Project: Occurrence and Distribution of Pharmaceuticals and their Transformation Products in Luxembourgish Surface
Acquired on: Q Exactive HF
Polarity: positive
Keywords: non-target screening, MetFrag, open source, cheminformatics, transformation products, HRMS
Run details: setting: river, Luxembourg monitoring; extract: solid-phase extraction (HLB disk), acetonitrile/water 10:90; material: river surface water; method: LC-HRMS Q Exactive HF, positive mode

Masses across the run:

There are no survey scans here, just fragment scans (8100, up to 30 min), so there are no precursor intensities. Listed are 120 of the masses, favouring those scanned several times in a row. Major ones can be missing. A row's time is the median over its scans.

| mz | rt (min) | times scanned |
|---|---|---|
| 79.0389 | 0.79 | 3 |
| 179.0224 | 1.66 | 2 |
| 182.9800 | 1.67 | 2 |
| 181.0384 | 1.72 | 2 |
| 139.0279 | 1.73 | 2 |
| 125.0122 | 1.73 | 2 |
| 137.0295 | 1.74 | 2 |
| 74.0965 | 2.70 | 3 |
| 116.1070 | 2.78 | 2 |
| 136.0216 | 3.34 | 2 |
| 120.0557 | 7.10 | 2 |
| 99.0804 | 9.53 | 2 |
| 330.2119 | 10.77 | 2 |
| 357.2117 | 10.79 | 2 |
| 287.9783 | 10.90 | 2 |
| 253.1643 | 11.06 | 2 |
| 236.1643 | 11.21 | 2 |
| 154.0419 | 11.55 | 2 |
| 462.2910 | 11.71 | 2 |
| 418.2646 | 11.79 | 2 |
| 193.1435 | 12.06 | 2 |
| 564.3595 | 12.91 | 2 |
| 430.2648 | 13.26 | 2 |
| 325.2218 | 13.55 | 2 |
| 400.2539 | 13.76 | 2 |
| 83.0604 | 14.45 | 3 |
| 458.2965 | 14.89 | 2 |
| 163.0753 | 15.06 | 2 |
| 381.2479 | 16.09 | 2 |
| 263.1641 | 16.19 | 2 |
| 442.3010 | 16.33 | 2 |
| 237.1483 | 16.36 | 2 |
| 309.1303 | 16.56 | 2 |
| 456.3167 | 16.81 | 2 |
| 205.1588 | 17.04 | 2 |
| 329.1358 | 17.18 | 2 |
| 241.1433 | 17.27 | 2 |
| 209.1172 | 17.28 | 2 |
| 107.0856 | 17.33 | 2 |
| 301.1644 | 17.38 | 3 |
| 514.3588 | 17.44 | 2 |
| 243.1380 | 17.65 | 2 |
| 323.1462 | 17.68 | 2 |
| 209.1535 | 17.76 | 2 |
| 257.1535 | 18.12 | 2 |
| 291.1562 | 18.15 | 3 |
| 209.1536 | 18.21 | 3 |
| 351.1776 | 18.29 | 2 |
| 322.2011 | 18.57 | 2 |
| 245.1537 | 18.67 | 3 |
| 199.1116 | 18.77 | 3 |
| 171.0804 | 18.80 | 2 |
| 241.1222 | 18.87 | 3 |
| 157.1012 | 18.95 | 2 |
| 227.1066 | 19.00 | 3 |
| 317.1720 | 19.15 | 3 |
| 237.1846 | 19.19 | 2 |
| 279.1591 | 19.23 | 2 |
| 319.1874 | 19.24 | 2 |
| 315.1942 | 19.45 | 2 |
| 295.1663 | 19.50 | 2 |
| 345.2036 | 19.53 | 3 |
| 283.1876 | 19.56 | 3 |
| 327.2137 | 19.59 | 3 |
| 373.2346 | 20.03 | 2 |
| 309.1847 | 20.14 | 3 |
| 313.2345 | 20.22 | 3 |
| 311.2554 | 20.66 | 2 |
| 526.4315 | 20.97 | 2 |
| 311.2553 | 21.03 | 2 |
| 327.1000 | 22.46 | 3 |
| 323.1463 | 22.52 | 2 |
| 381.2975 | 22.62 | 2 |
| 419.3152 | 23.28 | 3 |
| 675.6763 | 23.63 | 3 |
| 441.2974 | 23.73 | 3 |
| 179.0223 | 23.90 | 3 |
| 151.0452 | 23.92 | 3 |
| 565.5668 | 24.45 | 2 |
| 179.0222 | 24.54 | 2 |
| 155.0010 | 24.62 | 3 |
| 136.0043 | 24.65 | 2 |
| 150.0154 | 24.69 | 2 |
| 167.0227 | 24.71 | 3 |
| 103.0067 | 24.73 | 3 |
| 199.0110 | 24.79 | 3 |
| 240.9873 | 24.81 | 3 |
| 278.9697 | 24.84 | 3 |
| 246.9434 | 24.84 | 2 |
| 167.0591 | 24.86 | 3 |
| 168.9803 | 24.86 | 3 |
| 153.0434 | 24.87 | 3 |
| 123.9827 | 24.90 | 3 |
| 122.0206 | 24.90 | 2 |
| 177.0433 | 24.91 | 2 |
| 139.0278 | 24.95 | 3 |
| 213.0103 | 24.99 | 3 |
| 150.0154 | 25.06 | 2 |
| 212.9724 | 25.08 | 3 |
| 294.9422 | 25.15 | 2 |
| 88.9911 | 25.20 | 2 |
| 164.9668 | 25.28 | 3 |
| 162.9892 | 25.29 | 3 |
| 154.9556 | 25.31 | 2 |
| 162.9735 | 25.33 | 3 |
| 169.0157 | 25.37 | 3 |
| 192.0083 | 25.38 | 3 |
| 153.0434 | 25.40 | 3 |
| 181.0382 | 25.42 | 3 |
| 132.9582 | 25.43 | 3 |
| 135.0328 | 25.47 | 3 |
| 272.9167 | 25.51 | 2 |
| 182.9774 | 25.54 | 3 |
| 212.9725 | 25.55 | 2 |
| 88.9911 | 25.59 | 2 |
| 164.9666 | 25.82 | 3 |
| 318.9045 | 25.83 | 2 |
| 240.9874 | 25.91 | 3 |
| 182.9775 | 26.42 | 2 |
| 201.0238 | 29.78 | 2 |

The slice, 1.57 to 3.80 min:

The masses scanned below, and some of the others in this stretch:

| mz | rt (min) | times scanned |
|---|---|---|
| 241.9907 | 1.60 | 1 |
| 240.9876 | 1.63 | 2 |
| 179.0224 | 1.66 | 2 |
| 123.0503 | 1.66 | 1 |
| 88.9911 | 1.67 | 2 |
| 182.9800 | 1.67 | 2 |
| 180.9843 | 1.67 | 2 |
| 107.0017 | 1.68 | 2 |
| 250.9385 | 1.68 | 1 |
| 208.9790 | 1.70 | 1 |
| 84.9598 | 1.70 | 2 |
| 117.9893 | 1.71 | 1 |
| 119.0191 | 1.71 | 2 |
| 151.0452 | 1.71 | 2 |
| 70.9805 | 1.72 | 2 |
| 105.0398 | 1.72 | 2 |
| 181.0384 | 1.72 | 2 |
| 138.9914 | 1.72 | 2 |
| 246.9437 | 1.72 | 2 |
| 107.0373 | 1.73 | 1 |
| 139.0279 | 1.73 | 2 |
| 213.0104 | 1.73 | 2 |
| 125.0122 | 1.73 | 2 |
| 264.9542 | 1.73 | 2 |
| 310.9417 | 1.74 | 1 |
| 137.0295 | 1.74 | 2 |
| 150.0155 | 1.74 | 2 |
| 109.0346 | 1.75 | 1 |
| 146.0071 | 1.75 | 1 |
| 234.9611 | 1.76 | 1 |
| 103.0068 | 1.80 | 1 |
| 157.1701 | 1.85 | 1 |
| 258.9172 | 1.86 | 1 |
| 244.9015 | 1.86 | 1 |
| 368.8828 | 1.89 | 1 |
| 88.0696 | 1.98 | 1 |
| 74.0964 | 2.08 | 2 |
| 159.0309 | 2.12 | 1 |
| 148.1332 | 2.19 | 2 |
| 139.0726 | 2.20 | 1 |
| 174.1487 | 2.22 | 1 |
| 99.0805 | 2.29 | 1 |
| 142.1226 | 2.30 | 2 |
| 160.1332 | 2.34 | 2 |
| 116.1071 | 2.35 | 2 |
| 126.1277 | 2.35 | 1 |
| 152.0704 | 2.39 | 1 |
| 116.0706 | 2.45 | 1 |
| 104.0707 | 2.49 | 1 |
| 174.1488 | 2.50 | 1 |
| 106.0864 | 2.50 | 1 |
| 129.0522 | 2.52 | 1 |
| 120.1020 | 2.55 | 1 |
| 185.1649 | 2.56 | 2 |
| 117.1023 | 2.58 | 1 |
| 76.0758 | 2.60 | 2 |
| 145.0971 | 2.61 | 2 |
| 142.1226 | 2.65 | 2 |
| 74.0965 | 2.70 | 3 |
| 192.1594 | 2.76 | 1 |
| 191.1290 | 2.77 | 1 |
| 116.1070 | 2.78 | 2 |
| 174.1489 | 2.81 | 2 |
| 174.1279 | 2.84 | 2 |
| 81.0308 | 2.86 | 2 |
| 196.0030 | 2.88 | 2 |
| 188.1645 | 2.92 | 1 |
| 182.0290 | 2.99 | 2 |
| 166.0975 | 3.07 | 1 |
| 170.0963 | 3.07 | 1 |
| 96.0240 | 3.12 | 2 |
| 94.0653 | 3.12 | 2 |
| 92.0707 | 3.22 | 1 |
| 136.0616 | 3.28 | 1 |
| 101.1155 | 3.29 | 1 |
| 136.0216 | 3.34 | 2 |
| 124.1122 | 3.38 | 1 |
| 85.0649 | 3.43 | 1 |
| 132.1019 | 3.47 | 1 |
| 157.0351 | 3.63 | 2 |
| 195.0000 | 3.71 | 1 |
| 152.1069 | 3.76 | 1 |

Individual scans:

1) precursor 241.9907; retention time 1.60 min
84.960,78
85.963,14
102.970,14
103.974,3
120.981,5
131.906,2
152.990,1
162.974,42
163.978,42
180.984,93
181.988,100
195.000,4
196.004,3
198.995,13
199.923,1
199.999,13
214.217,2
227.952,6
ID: Likely inorganic or metal-containing ion.

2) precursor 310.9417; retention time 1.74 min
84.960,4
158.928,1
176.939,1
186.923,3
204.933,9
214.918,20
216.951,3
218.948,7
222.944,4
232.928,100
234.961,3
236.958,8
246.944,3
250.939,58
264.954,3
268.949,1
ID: Likely inorganic or metal-containing ion.

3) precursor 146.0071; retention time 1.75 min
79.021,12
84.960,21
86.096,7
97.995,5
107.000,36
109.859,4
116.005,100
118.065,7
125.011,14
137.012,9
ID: Unassigned.

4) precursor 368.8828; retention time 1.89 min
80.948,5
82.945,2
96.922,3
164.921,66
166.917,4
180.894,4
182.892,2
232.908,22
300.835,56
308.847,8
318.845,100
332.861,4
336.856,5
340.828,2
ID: Likely inorganic or metal-containing ion.

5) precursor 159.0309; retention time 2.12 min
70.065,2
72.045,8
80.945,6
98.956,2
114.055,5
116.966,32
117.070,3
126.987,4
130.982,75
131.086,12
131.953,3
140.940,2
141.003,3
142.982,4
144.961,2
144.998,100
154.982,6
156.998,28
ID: Small ions: 72.045 C3H6NO+.

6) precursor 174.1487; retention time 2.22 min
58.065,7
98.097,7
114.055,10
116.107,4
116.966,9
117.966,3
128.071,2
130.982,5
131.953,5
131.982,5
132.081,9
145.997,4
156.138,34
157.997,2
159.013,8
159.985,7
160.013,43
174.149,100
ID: Ion formula C9H20NO2+; adduct and structure open.

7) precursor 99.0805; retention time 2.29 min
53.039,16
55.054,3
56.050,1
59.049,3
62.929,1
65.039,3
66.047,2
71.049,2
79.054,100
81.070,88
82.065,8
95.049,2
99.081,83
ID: C6H11O+; most likely C6H10O as [M+H]+. No structure assigned.
Structure candidates for C6H10O [M+H]+, most likely first:
- Methylpentynol, C#CC(C)(O)CC: 0.17
- Cyclohexanone, O=C1CCCCC1: 0.06
- 1-cyclobutylethanone, CC(=O)C1CCC1: 0.05
- something else: 0.72

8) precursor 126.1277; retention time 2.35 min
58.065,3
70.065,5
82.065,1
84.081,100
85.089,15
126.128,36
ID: Ion formula C8H16N+; adduct and structure open. Class: Organonitrogen compounds.
Structure candidates for C8H16N [M]+, most likely first:
- dimethyl-bis(prop-2-enyl)azanium, C=CC[N+](C)(C)CC=C: 0.40
- something else: 0.60

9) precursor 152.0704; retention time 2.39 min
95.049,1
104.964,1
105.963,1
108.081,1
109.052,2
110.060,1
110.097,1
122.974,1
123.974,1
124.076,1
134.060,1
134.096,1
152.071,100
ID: Ion formula C8H10NO2+; adduct and structure open.

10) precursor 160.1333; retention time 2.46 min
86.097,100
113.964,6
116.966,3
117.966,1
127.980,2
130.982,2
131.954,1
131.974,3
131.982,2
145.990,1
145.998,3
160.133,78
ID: Ion formula C8H18NO2+; adduct and structure open.

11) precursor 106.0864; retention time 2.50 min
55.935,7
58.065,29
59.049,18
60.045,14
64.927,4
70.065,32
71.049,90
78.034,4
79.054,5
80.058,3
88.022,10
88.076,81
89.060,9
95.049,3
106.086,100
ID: C4H12NO2+; most likely C4H11NO2 as [M+H]+. No structure assigned. Class: Organooxygen compounds.
Structure candidates for C4H11NO2 [M+H]+, most likely first:
- 2-Amino-2-methyl-1,3-propanediol, CC(N)(CO)CO: 0.45
- Threoninol, CC(O)C(N)CO: 0.03
- something else: 0.52

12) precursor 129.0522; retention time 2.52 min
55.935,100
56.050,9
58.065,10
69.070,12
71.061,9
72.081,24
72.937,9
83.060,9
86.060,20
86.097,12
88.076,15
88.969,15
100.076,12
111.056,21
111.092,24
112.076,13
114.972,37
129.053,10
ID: Small ions: 83.060 C4H7N2+, 71.061 C3H7N2+, 56.050 C3H6N+.

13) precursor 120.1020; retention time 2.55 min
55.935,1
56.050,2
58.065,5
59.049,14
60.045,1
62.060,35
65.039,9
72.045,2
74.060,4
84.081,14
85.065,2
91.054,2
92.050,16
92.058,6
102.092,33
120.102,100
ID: C5H14NO2+; most likely C5H13NO2 as [M+H]+. No structure assigned.
Structure candidates for C5H13NO2 [M+H]+, most likely first:
- 2-(2-hydroxyethylamino)propan-1-ol, CC(CO)NCCO: 0.41
- 1-(2-hydroxyethylamino)propan-1-ol, CCC(O)NCCO: 0.03
- something else: 0.56

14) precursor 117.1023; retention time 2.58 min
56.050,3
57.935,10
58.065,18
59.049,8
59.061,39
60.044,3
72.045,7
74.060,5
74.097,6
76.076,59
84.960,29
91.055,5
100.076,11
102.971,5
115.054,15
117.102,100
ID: Ion formula C5H13N2O+; adduct and structure open.

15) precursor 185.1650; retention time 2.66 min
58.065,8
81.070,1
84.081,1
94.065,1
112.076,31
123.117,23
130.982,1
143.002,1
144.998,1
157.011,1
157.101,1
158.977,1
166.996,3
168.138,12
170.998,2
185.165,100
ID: Ion formula C10H21N2O+; adduct and structure open.

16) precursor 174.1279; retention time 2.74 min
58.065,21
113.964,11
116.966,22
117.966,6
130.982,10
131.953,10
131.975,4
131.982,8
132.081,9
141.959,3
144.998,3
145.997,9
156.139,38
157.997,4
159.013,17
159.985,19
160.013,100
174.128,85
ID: Tentative composition C12H16N+. Another ion of the same compound would help confirm this. Some main peaks are unassigned, so the spectrum may be mixed.

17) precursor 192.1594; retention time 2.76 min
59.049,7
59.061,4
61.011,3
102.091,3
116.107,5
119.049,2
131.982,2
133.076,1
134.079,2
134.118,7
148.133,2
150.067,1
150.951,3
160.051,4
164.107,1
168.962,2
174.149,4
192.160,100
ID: Ion formula C9H22NO3+; adduct and structure open. This scan alone may not settle the call.

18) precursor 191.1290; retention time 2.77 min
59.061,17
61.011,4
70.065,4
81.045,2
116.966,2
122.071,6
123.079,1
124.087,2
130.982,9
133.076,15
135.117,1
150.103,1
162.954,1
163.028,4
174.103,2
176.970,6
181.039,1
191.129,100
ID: Ion formula C10H15N4+; adduct and structure open.

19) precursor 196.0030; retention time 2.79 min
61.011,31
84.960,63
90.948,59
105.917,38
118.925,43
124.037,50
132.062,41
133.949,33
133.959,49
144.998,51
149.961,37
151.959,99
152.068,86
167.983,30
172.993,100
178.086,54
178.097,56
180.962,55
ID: Likely inorganic or metal-containing ion. This scan alone may not settle the call.

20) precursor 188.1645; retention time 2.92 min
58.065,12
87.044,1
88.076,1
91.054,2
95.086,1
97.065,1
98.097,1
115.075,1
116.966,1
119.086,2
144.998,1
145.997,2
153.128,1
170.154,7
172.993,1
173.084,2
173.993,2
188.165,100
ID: Ion formula C10H22NO2+; adduct and structure open.

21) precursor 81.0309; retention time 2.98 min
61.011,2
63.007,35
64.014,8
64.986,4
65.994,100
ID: Tentative composition C3H6NaO+. Another ion of the same compound would help confirm this.

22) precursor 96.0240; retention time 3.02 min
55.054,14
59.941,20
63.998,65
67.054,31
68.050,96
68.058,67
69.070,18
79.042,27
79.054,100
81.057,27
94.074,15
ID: Neutral losses: CH4O to 63.998.

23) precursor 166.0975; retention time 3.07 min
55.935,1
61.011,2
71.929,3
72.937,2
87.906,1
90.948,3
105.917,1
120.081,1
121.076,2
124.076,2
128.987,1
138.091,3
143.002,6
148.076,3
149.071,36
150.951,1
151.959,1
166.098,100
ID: Fragment formulas: 149.071 C8H9N2O+, 124.076 C7H10NO+, 121.076 C7H9N2+. C8H12N3O+; most likely C8H11N3O as [M+H]+. No structure assigned.

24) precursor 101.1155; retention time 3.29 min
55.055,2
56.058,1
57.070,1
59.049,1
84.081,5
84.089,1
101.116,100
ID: Neutral losses: NH3 to 84.089, C2H7N to 56.058.

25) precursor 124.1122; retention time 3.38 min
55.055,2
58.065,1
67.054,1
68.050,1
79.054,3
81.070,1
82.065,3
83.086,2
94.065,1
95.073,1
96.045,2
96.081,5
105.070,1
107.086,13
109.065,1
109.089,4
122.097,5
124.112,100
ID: Peaks explained: 107.086 C8H11+, 96.081 C6H10N+, 79.054 C6H7+. Ion formula C8H14N+; adduct and structure open.

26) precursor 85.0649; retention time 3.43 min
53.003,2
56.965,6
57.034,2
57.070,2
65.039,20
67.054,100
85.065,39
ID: C5H9O+; most likely C5H8O as [M+H]+. No structure assigned.
Structure candidates for C5H8O [M+H]+, most likely first:
- Cyclopentanone, O=C1CCCC1: 0.33
- something else: 0.67

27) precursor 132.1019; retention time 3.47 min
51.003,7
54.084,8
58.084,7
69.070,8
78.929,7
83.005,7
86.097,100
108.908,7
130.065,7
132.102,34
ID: Peaks explained: 86.097 C5H12N+, 69.070 C5H9+. C6H14NO2+; most likely C6H13NO2 as [M+H]+. No structure assigned. Class: Carboxylic acids and derivatives.
Structure candidates for C6H13NO2 [M+H]+, most likely first:
- Leucine, CC(C)CC(N)C(=O)O: 0.38
- Norleucine, CCCCC(N)C(=O)O: 0.09
- something else: 0.53

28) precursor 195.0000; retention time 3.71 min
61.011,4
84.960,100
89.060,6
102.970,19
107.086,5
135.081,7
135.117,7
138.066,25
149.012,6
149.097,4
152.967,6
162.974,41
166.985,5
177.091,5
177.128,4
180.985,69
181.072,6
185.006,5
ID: Likely inorganic or metal-containing ion.

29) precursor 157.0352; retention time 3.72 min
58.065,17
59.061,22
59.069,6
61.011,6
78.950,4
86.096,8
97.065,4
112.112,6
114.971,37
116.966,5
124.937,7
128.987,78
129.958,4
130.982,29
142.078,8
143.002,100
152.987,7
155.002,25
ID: Tentative composition C4H13O2S2+. Another ion of the same compound would help confirm this.

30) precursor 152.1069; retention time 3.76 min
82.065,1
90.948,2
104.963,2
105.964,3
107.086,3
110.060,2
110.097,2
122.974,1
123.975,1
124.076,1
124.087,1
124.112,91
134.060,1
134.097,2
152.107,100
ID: Ion formula C9H14NO+; adduct and structure open.

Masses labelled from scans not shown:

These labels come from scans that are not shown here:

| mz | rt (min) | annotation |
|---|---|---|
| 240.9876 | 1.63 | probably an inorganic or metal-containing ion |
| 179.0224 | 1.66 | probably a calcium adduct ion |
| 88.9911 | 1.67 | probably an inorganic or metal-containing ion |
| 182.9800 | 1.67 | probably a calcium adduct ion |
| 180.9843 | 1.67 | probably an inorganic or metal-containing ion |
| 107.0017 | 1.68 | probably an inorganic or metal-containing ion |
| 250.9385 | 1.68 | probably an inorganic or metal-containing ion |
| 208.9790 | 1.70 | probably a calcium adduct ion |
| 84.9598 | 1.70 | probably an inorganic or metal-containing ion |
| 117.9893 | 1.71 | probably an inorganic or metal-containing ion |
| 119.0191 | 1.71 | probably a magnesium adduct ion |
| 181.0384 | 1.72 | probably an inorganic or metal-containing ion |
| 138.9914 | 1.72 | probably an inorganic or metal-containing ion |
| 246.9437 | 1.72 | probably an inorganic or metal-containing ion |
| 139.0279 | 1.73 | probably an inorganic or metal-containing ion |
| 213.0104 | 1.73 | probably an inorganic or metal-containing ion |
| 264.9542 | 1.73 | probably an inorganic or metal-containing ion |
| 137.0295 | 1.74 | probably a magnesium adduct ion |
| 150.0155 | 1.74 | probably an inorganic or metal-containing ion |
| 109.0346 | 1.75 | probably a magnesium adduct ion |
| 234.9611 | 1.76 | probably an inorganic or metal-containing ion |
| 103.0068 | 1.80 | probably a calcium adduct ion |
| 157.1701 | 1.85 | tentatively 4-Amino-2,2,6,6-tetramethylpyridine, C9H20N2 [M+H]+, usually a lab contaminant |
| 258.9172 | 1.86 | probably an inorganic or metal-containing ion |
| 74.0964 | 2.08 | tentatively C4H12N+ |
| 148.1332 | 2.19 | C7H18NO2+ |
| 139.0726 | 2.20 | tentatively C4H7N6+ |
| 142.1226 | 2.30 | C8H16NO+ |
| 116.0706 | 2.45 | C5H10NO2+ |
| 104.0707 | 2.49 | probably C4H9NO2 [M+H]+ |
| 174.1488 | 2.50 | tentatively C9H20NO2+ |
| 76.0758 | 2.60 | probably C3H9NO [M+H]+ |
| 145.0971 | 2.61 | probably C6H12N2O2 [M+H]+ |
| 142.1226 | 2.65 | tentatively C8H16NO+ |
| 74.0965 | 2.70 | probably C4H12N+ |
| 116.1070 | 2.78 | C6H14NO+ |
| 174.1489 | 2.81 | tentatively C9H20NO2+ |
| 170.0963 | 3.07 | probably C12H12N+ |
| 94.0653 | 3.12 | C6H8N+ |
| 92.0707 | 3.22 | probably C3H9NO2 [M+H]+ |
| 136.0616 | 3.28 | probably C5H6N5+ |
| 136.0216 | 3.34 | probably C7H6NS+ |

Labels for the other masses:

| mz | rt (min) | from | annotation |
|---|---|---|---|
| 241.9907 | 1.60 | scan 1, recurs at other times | probably an inorganic or metal-containing ion (perhaps background, or a peak's tail) |
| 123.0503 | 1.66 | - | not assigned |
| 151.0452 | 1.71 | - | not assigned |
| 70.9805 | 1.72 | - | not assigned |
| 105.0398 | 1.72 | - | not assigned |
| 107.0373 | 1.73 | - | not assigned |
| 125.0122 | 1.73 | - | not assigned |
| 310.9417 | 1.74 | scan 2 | probably an inorganic or metal-containing ion |
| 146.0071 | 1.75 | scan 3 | not assigned |
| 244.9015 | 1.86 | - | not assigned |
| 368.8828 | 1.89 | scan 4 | probably an inorganic or metal-containing ion |
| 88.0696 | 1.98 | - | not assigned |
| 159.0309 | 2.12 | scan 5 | not assigned |
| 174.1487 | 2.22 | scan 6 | probably C9H20NO2+ |
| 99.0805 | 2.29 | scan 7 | probably C6H10O [M+H]+ |
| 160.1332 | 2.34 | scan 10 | C8H18NO2+ |
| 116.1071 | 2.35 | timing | probably [M+NH4]+ of the molecule that gives 99.0805 (C6H10O) |
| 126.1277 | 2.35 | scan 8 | C8H16N+ |
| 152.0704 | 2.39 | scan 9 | C8H10NO2+ |
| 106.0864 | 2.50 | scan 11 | probably C4H11NO2 [M+H]+ |
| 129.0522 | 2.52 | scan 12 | not assigned |
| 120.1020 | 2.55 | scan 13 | probably C5H13NO2 [M+H]+ |
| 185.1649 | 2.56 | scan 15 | C10H21N2O+ |
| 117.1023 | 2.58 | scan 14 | C5H13N2O+ |
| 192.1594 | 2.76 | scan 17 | probably C9H22NO3+ |
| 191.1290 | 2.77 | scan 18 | C10H15N4+ |
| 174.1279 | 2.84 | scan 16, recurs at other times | tentatively C12H16N+ (the spectrum may be mixed) (perhaps background, or a peak's tail) |
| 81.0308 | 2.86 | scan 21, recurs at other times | tentatively C3H6NaO+ (perhaps background, or a peak's tail) |
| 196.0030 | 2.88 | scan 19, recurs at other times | probably an inorganic or metal-containing ion (perhaps background, or a peak's tail) |
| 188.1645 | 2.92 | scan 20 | C10H22NO2+ |
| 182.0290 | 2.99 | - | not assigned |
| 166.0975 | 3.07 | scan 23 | probably C8H11N3O [M+H]+ |
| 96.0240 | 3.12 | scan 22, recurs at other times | not assigned (perhaps background, or a peak's tail) |
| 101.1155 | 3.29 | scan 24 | not assigned |
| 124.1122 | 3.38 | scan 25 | C8H14N+ |
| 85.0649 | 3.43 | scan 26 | probably C5H8O [M+H]+ |
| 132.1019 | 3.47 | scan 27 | probably C6H13NO2 [M+H]+ |
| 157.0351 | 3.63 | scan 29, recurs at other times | tentatively C4H13O2S2+ (perhaps background, or a peak's tail) |
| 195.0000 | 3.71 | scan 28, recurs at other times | probably an inorganic or metal-containing ion (perhaps background, or a peak's tail) |
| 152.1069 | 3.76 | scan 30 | C9H14NO+ |

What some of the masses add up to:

- At 2.29 min, 2 masses probably come from one molecule, C6H10O: 99.0805 [M+H]+ and 116.1071 [M+NH4]+.